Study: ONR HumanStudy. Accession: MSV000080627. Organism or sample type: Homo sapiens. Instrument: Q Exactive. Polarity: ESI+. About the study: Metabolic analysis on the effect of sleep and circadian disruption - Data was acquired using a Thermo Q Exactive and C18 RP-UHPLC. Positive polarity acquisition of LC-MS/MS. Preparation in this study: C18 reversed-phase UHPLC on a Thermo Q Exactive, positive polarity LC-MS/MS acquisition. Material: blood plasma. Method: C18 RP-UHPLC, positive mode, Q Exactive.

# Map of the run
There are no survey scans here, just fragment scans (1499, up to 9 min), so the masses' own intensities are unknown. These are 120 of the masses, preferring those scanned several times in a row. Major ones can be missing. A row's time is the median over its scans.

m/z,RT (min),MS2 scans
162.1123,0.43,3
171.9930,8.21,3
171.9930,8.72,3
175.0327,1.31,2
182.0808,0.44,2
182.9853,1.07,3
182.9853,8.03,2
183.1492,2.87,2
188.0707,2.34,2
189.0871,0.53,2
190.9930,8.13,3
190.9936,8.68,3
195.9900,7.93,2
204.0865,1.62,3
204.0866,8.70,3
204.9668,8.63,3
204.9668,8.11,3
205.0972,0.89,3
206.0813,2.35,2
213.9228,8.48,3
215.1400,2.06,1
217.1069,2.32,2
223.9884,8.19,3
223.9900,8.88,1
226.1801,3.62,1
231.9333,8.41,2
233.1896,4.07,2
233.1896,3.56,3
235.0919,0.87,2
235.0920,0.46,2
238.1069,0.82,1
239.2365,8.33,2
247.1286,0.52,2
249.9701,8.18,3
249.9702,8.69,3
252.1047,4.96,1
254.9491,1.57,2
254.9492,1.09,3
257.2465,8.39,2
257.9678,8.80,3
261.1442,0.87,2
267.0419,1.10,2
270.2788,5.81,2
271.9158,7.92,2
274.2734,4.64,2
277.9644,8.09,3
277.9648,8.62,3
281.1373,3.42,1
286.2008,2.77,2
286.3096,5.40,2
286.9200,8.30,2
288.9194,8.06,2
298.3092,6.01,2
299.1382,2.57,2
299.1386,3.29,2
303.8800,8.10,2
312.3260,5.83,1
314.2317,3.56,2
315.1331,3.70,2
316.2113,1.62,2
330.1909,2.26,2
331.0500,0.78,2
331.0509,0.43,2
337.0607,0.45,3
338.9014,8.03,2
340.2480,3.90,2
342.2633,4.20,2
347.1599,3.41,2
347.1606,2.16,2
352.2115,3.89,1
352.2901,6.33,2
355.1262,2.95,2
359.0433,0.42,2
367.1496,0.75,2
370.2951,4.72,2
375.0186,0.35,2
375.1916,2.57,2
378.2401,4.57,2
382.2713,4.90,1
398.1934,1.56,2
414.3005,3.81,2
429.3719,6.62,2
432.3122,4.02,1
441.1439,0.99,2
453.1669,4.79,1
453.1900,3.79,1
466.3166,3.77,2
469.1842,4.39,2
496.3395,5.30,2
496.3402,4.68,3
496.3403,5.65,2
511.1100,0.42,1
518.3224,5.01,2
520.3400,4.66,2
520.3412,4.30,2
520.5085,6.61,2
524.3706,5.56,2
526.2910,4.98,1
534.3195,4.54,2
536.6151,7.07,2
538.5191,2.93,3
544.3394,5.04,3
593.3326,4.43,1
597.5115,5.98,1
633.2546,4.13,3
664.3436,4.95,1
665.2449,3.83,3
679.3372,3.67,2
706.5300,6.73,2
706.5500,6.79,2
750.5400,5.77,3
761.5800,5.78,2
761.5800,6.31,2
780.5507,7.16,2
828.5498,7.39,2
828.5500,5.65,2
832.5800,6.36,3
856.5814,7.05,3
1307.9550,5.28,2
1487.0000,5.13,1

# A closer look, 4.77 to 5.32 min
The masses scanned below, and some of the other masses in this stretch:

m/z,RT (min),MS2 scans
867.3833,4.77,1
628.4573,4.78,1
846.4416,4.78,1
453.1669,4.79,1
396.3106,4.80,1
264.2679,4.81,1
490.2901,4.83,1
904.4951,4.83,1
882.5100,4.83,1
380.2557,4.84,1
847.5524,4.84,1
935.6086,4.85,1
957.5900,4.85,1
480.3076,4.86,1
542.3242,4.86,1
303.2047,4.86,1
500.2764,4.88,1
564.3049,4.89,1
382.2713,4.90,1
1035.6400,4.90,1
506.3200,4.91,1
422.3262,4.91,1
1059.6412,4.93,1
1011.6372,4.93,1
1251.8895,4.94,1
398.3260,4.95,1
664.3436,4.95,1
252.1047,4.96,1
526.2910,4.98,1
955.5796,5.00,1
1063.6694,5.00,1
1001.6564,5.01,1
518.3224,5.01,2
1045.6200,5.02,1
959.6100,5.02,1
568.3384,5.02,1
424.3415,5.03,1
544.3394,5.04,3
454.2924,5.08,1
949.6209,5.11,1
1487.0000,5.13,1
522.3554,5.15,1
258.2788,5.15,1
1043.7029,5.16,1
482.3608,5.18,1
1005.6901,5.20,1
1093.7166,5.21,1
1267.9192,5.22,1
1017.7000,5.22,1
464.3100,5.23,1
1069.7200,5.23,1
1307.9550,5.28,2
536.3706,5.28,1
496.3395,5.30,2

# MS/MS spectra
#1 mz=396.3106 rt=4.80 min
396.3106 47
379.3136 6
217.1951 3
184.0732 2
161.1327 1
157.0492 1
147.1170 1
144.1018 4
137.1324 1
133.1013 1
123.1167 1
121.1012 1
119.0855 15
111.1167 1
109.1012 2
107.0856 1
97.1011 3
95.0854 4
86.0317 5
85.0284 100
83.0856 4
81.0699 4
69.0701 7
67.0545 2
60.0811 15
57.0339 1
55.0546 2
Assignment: Ion formula C23H42NO4+; adduct and structure open. (p = 1.00).
Peak formulas, by exact mass:
- m/z 60.0811 C3H10N+
- m/z 69.0701 C5H9+
- m/z 85.0284 C4H5O2+
- m/z 119.0855 C9H11+
- m/z 396.3106 precursor

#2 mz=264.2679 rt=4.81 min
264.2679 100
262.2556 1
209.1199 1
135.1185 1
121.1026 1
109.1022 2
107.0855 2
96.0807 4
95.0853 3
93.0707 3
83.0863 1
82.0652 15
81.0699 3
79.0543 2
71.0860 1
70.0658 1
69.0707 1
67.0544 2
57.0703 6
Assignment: Ion formula C18H34N+; adduct and structure open. Possibly formed in the source. (p = 0.96).
Peak formulas, by exact mass:
- m/z 57.0703 C4H9+
- m/z 67.0544 C5H7+ loss of C13H27N
- m/z 69.0707 C5H9+ loss of C13H25N
- m/z 70.0658 C4H8N+ loss of C14H26
- m/z 71.0860 C5H11+ loss of C13H23N
- m/z 79.0543 C6H7+ loss of C12H27N
- m/z 81.0699 C6H9+ loss of C12H25N
- m/z 82.0652 C5H8N+ loss of C13H26
- m/z 83.0863 C6H11+ loss of C12H23N
- m/z 93.0707 C7H9+ loss of C11H25N
- m/z 95.0853 C7H11+ loss of C11H23N
- m/z 96.0807 C6H10N+ loss of C12H24
- m/z 107.0855 C8H11+ loss of C10H23N
- m/z 264.2679 precursor

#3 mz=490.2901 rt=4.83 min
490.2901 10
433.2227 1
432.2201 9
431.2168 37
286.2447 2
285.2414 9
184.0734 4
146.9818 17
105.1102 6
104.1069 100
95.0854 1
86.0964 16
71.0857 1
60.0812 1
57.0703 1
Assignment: C22H46NO7P, seen as [M+Na]+: LPC 14:0. Branching and the place of the chain on the backbone are not determined.
Peak formulas, by exact mass:
- m/z 57.0703 C4H9+
- m/z 60.0812 C3H10N+
- m/z 71.0857 C5H11+
- m/z 86.0964 C5H12N+
- m/z 95.0854 C7H11+
- m/z 104.1069 C5H14NO+
- m/z 146.9818 C2H5NaO4P+
- m/z 285.2414 C17H33O3+
- m/z 431.2168 C19H37NaO7P+ loss of C3H9N
- m/z 490.2901 precursor

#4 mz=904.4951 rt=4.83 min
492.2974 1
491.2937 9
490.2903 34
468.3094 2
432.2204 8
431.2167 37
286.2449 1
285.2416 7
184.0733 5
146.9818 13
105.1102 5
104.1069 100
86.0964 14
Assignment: Small ions: 104.1069 C5H14NO+, 86.0964 C5H12N+. Possible markers: 104.1069 (choline).

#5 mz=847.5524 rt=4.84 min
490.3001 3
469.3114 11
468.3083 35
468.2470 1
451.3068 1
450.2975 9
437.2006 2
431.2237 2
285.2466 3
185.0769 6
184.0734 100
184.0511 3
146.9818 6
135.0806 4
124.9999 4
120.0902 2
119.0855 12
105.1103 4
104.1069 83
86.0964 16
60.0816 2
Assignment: Small ions: 119.0855 C9H11+, 104.1069 C5H14NO+, 86.0964 C5H12N+. Possible markers: 104.1069 (choline).

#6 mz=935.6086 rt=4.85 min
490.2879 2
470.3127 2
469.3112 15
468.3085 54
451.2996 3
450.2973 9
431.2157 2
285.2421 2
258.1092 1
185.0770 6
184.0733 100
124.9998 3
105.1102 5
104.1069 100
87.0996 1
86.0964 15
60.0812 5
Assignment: Appears at about the same time as scan 3, and together they fit one molecule, C22H46NO7P, as [M+Na]+ there and [2M+H]+ here. The ion is then C44H93N2O14P2+.
Peak formulas, by exact mass:
- m/z 60.0812 C3H10N+
- m/z 86.0964 C5H12N+
- m/z 104.1069 C5H14NO+
- m/z 184.0733 C5H15NO4P+

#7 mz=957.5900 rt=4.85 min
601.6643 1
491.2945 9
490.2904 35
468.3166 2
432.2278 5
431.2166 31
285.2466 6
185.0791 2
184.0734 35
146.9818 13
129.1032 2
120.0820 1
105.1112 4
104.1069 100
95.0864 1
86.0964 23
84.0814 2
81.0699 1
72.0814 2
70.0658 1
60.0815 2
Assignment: Appears at about the same time as scan 3, and the two masses fit one molecule, C22H46NO7P, as [M+Na]+ there and [2M+Na]+ here. That would make the ion C44H92N2NaO14P2+.
Peak formulas, by exact mass:
- m/z 86.0964 C5H12N+
- m/z 104.1069 C5H14NO+
- m/z 146.9818 C2H5NaO4P+

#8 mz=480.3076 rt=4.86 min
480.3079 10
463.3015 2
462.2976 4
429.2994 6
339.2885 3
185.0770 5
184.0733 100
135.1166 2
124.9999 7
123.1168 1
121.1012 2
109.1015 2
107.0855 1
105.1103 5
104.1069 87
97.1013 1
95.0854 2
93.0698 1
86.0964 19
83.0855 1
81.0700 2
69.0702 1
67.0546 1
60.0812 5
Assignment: Lipid: LPC 15:1 (C23H46NO7P, [M+H]+). Double-bond position and branching are not determined.
Peak formulas, by exact mass:
- m/z 60.0812 C3H10N+
- m/z 86.0964 C5H12N+
- m/z 104.1069 C5H14NO+
- m/z 124.9999 C2H6O4P+
- m/z 184.0733 C5H15NO4P+
- m/z 480.3079 precursor

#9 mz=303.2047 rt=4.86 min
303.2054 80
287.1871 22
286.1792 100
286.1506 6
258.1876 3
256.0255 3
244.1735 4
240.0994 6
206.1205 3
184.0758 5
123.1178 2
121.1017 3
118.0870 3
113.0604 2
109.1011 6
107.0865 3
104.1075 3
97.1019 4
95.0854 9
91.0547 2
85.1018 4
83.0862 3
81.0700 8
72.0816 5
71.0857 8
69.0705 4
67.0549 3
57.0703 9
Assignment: Tentative composition C18H27N2O2+. (p = 0.67).
Peak formulas, by exact mass:
- m/z 57.0703 C4H9+
- m/z 71.0857 C5H11+
- m/z 72.0816 C4H10N+
- m/z 81.0700 C6H9+
- m/z 85.1018 C6H13+
- m/z 95.0854 C7H11+
- m/z 109.1011 C8H13+ loss of C10H14N2O2
- m/z 286.1792 C18H24NO2+ loss of NH3
- m/z 287.1871 C18H25NO2+•
- m/z 303.2054 precursor

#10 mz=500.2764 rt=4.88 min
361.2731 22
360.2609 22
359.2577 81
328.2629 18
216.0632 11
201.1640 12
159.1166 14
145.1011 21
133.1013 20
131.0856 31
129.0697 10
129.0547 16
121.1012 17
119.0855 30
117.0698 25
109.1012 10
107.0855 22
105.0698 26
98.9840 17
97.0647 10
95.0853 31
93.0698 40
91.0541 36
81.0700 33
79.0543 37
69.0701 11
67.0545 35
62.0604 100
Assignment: Ion formula C25H43NO7P+; adduct and structure open. (p = 1.00).
Peak formulas, by exact mass:
- m/z 62.0604 C2H8NO+
- m/z 67.0545 C5H7+
- m/z 69.0701 C5H9+
- m/z 79.0543 C6H7+
- m/z 81.0700 C6H9+
- m/z 91.0541 C7H7+
- m/z 93.0698 C7H9+
- m/z 95.0853 C7H11+
- m/z 97.0647 C6H9O+
- m/z 98.9840 H4O4P+
- m/z 105.0698 C8H9+
- m/z 107.0855 C8H11+
- m/z 109.1012 C8H13+
- m/z 117.0698 C9H9+
- m/z 119.0855 C9H11+
- m/z 121.1012 C9H13+
- m/z 129.0547 C6H9O3+
- m/z 129.0697 C10H9+
- m/z 131.0856 C10H11+
- m/z 133.1013 C10H13+
- m/z 145.1011 C11H13+
- m/z 159.1166 C12H15+
- m/z 201.1640 C15H21+
- m/z 216.0632 C5H15NO6P+
- m/z 328.2629 C22H34NO+ loss of C3H9O6P
- m/z 359.2577 C23H35O3+ loss of C2H8NO4P
- m/z 361.2731 C23H37O3+ loss of C2H6NO4P

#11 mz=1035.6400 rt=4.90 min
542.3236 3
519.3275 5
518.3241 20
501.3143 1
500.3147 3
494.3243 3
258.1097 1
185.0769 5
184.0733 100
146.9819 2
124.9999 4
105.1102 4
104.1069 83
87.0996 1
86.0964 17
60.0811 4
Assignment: Likely the lipid LPC 18:3 (C26H48NO7P, [2M+H]+). This ion alone may not settle the call. (p = 0.77).
Peak formulas, by exact mass:
- m/z 60.0811 C3H10N+
- m/z 86.0964 C5H12N+
- m/z 104.1069 C5H14NO+
- m/z 124.9999 C2H6O4P+
- m/z 184.0733 C5H15NO4P+

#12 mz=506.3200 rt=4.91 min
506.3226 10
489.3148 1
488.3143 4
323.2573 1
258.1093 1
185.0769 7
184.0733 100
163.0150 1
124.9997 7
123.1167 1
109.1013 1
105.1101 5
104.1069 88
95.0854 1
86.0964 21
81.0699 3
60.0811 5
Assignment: A weak lead: LPC 17:2, C25H48NO7P, [M+H]+. A better scan would help confirm this. (p = 0.81).
Peak formulas, by exact mass:
- m/z 60.0811 C3H10N+
- m/z 86.0964 C5H12N+
- m/z 104.1069 C5H14NO+
- m/z 124.9997 C2H6O4P+
- m/z 184.0733 C5H15NO4P+
- m/z 506.3226 precursor

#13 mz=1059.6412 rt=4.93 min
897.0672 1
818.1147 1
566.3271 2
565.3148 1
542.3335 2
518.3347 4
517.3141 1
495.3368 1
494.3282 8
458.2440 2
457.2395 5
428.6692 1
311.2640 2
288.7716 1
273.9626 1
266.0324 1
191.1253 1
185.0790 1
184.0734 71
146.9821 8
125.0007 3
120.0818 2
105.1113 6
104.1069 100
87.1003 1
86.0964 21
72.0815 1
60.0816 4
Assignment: Small ions: 104.1069 C5H14NO+, 86.0964 C5H12N+. Possible markers: 104.1069 (choline).

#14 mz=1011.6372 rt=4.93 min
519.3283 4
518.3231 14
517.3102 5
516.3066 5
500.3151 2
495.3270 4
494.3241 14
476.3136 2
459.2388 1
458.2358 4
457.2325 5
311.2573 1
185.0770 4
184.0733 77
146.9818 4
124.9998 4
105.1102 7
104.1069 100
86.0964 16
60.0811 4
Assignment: Elutes with scan 12, and together they fit one molecule, C25H48NO7P, as [M+H]+ there and [2M+H]+ here. A weak lead: LPC 17:2, C25H48NO7P, [2M+H]+. This ion alone may not settle the call. (p = 0.88).
Peak formulas, by exact mass:
- m/z 86.0964 C5H12N+
- m/z 104.1069 C5H14NO+
- m/z 184.0733 C5H15NO4P+
- m/z 516.3066 C26H47NO7P+

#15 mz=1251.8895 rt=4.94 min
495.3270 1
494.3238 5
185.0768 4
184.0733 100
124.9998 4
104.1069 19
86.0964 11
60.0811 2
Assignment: Small ions: 104.1069 C5H14NO+, 86.0964 C5H12N+. Possible markers: 104.1069 (choline).

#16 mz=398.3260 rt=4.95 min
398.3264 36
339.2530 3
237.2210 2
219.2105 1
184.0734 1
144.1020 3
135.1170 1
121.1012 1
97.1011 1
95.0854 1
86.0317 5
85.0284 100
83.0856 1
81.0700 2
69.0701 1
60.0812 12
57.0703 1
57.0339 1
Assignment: Ion formula C23H44NO4+; adduct and structure open. (p = 1.00). Class: Fatty Acyls.
Peak formulas, by exact mass:
- m/z 60.0812 C3H10N+
- m/z 85.0284 C4H5O2+
- m/z 398.3264 precursor

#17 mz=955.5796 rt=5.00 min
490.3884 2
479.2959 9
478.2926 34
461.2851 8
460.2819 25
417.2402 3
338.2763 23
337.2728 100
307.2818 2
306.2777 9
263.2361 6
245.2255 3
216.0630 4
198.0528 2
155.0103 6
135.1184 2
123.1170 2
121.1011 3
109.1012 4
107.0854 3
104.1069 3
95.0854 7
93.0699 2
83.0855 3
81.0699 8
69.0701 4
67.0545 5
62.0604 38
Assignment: Ion formula C46H89N2O14P2+; adduct and structure open. (p = 0.91). Class: Glycerophospholipids.
Peak formulas, by exact mass:
- m/z 62.0604 C2H8NO+
- m/z 67.0545 C5H7+
- m/z 81.0699 C6H9+
- m/z 95.0854 C7H11+
- m/z 155.0103 C3H8O5P+
- m/z 216.0630 C5H15NO6P+
- m/z 263.2361 C18H31O+
- m/z 306.2777 C20H36NO+
- m/z 337.2728 C21H37O3+

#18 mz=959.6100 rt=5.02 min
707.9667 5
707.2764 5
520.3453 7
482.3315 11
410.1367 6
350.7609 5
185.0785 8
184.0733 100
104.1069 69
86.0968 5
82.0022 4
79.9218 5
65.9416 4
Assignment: Likely the lipid LPE 18:1 (C23H46NO7P, [2M+H]+). This ion alone may not settle the call. (p = 0.87).
Peak formulas, by exact mass:
- m/z 86.0968 C5H12N+
- m/z 104.1069 C5H14NO+
- m/z 184.0733 C5H15NO4P+

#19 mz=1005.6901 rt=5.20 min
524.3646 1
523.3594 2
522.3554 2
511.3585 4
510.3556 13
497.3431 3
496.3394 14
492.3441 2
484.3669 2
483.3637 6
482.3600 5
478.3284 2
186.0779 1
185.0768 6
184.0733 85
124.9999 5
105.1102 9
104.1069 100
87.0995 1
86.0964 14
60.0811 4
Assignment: Small ions: 104.1069 C5H14NO+, 86.0964 C5H12N+. Possible markers: 104.1069 (choline).

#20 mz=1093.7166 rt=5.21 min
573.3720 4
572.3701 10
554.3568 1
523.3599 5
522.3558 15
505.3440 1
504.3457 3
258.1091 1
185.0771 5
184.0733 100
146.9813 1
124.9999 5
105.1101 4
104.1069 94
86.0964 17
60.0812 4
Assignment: [2M+Na]+ of LPC 19:1, C27H54NO7P. This ion alone may not settle the call. (p = 0.92).
Peak formulas, by exact mass:
- m/z 86.0964 C5H12N+
- m/z 104.1069 C5H14NO+

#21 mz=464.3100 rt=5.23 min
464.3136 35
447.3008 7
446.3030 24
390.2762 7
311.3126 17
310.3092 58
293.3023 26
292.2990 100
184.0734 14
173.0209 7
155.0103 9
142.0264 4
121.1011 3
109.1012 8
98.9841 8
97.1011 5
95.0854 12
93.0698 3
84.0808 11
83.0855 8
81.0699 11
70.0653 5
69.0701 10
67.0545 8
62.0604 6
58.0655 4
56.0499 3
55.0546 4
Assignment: Ion C23H47NO6P+, likely [M+H]+ of C23H46NO6P; structure open. (p = 0.96).
Peak formulas, by exact mass:
- m/z 55.0546 C4H7+
- m/z 58.0655 C3H8N+
- m/z 62.0604 C2H8NO+
- m/z 67.0545 C5H7+
- m/z 69.0701 C5H9+
- m/z 70.0653 C4H8N+
- m/z 81.0699 C6H9+
- m/z 83.0855 C6H11+
- m/z 84.0808 C5H10N+
- m/z 95.0854 C7H11+
- m/z 97.1011 C7H13+
- m/z 98.9841 H4O4P+
- m/z 109.1012 C8H13+
- m/z 142.0264 C2H9NO4P+
- m/z 155.0103 C3H8O5P+
- m/z 173.0209 C3H10O6P+
- m/z 184.0734 C5H15NO4P+
- m/z 292.2990 C20H38N+ loss of C3H9O6P
- m/z 310.3092 C20H40NO+ loss of C3H7O5P
- m/z 390.2762 C20H41NO4P+ loss of C3H6O2
- m/z 446.3030 C23H45NO5P+ loss of H2O
- m/z 464.3136 precursor
Candidates for C23H46NO6P [M+H]+, with the chance of each:
- 13% CCCCCC=CCC=CCCCCCCCCNCCOP(=O)(O)OCC(O)CO (in silico)
- 87% other

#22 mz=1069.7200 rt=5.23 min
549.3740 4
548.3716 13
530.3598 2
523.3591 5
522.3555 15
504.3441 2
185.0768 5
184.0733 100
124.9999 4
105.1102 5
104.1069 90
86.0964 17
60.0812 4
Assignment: Likely the lipid LPC 18:0 (C26H54NO7P, [2M+Na]+). This ion alone may not settle the call. (p = 0.79).
Peak formulas, by exact mass:
- m/z 60.0812 C3H10N+
- m/z 86.0964 C5H12N+
- m/z 104.1069 C5H14NO+

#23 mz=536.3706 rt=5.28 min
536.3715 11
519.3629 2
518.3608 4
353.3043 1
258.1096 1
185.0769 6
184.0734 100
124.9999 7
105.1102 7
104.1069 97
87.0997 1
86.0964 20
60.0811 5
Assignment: Comes out with scan 20, and together they fit one molecule, C27H54NO7P, as [2M+Na]+ there and [M+H]+ here. Level 3: LPC 19:1 | C27H54NO7P | [M+H]+.
Peak formulas, by exact mass:
- m/z 60.0811 C3H10N+
- m/z 86.0964 C5H12N+
- m/z 104.1069 C5H14NO+
- m/z 124.9999 C2H6O4P+
- m/z 184.0734 C5H15NO4P+
- m/z 518.3608 C27H53NO6P+ loss of H2O
- m/z 536.3715 precursor

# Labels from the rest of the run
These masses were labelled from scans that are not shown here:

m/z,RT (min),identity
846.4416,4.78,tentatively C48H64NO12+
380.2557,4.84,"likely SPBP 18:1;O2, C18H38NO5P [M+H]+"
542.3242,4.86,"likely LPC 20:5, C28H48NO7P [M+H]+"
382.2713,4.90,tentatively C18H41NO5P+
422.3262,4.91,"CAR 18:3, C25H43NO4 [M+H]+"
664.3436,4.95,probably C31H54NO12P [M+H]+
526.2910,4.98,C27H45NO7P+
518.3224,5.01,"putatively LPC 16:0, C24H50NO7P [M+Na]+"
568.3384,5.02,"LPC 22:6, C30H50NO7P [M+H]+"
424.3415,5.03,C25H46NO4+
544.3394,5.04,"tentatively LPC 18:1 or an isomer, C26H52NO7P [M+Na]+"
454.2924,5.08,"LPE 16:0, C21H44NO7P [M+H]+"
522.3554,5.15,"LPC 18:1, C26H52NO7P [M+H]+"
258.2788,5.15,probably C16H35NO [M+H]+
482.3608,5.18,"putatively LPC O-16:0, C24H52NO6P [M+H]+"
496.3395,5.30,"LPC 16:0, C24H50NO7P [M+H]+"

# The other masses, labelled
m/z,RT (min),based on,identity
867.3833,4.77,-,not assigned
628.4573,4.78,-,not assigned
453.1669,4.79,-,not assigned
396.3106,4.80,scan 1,C23H42NO4+
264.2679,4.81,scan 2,C18H34N+
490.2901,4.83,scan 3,"putatively LPC 14:0, C22H46NO7P [M+Na]+"
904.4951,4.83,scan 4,not assigned
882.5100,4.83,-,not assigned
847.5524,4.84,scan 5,not assigned
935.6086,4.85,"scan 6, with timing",probably [2M+H]+ of the molecule that gives 490.2901 (putatively LPC 14:0)
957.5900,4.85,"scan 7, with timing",probably [2M+Na]+ of the molecule that gives 490.2901 (putatively LPC 14:0)
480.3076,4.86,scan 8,"LPC 15:1, C23H46NO7P [M+H]+"
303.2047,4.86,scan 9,tentatively C18H27N2O2+
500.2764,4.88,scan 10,C25H43NO7P+
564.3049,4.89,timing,probably [M+Na]+ of the molecule that gives 542.3242 (likely LPC 20:5)
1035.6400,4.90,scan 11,"likely LPC 18:3, C26H48NO7P [2M+H]+"
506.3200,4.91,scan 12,"tentatively LPC 17:2, C25H48NO7P [M+H]+"
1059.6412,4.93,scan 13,not assigned
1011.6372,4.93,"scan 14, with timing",probably [2M+H]+ of the molecule that gives 506.3200 (tentatively LPC 17:2)
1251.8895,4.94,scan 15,not assigned
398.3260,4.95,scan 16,C23H44NO4+
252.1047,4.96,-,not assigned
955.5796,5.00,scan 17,C46H89N2O14P2+
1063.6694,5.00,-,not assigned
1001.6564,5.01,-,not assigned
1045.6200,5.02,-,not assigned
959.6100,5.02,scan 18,"likely LPE 18:1, C23H46NO7P [2M+H]+"
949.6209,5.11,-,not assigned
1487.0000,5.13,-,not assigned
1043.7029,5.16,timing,probably [2M+H]+ of the molecule that gives 522.3554 (LPC 18:1)
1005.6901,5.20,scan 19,not assigned
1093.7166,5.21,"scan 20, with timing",probably [2M+Na]+ of the molecule that gives 536.3706 (LPC 19:1)
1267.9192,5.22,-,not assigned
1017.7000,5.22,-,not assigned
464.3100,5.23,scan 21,probably C23H46NO6P [M+H]+
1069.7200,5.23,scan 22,"likely LPC 18:0, C26H54NO7P [2M+Na]+"
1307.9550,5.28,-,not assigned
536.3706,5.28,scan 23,"LPC 19:1, C27H54NO7P [M+H]+"

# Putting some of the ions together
- At 4.83 min, 3 masses probably come from one molecule, putatively LPC 14:0 (C22H46NO7P): 490.2901 [M+Na]+, 935.6086 [2M+H]+ and 957.5900 [2M+Na]+.
- At 4.86 min, 2 masses probably come from one molecule, likely LPC 20:5 (C28H48NO7P): 542.3242 [M+H]+ and 564.3049 [M+Na]+.
- At 4.91 min, 2 masses probably come from one molecule, tentatively LPC 17:2 (C25H48NO7P): 506.3200 [M+H]+ and 1011.6372 [2M+H]+.
- At 5.15 min, 2 masses probably come from one molecule, LPC 18:1 (C26H52NO7P): 522.3554 [M+H]+ and 1043.7029 [2M+H]+.
- At 5.28 min, 2 masses probably come from one molecule, LPC 19:1 (C27H54NO7P): 536.3706 [M+H]+ and 1093.7166 [2M+Na]+.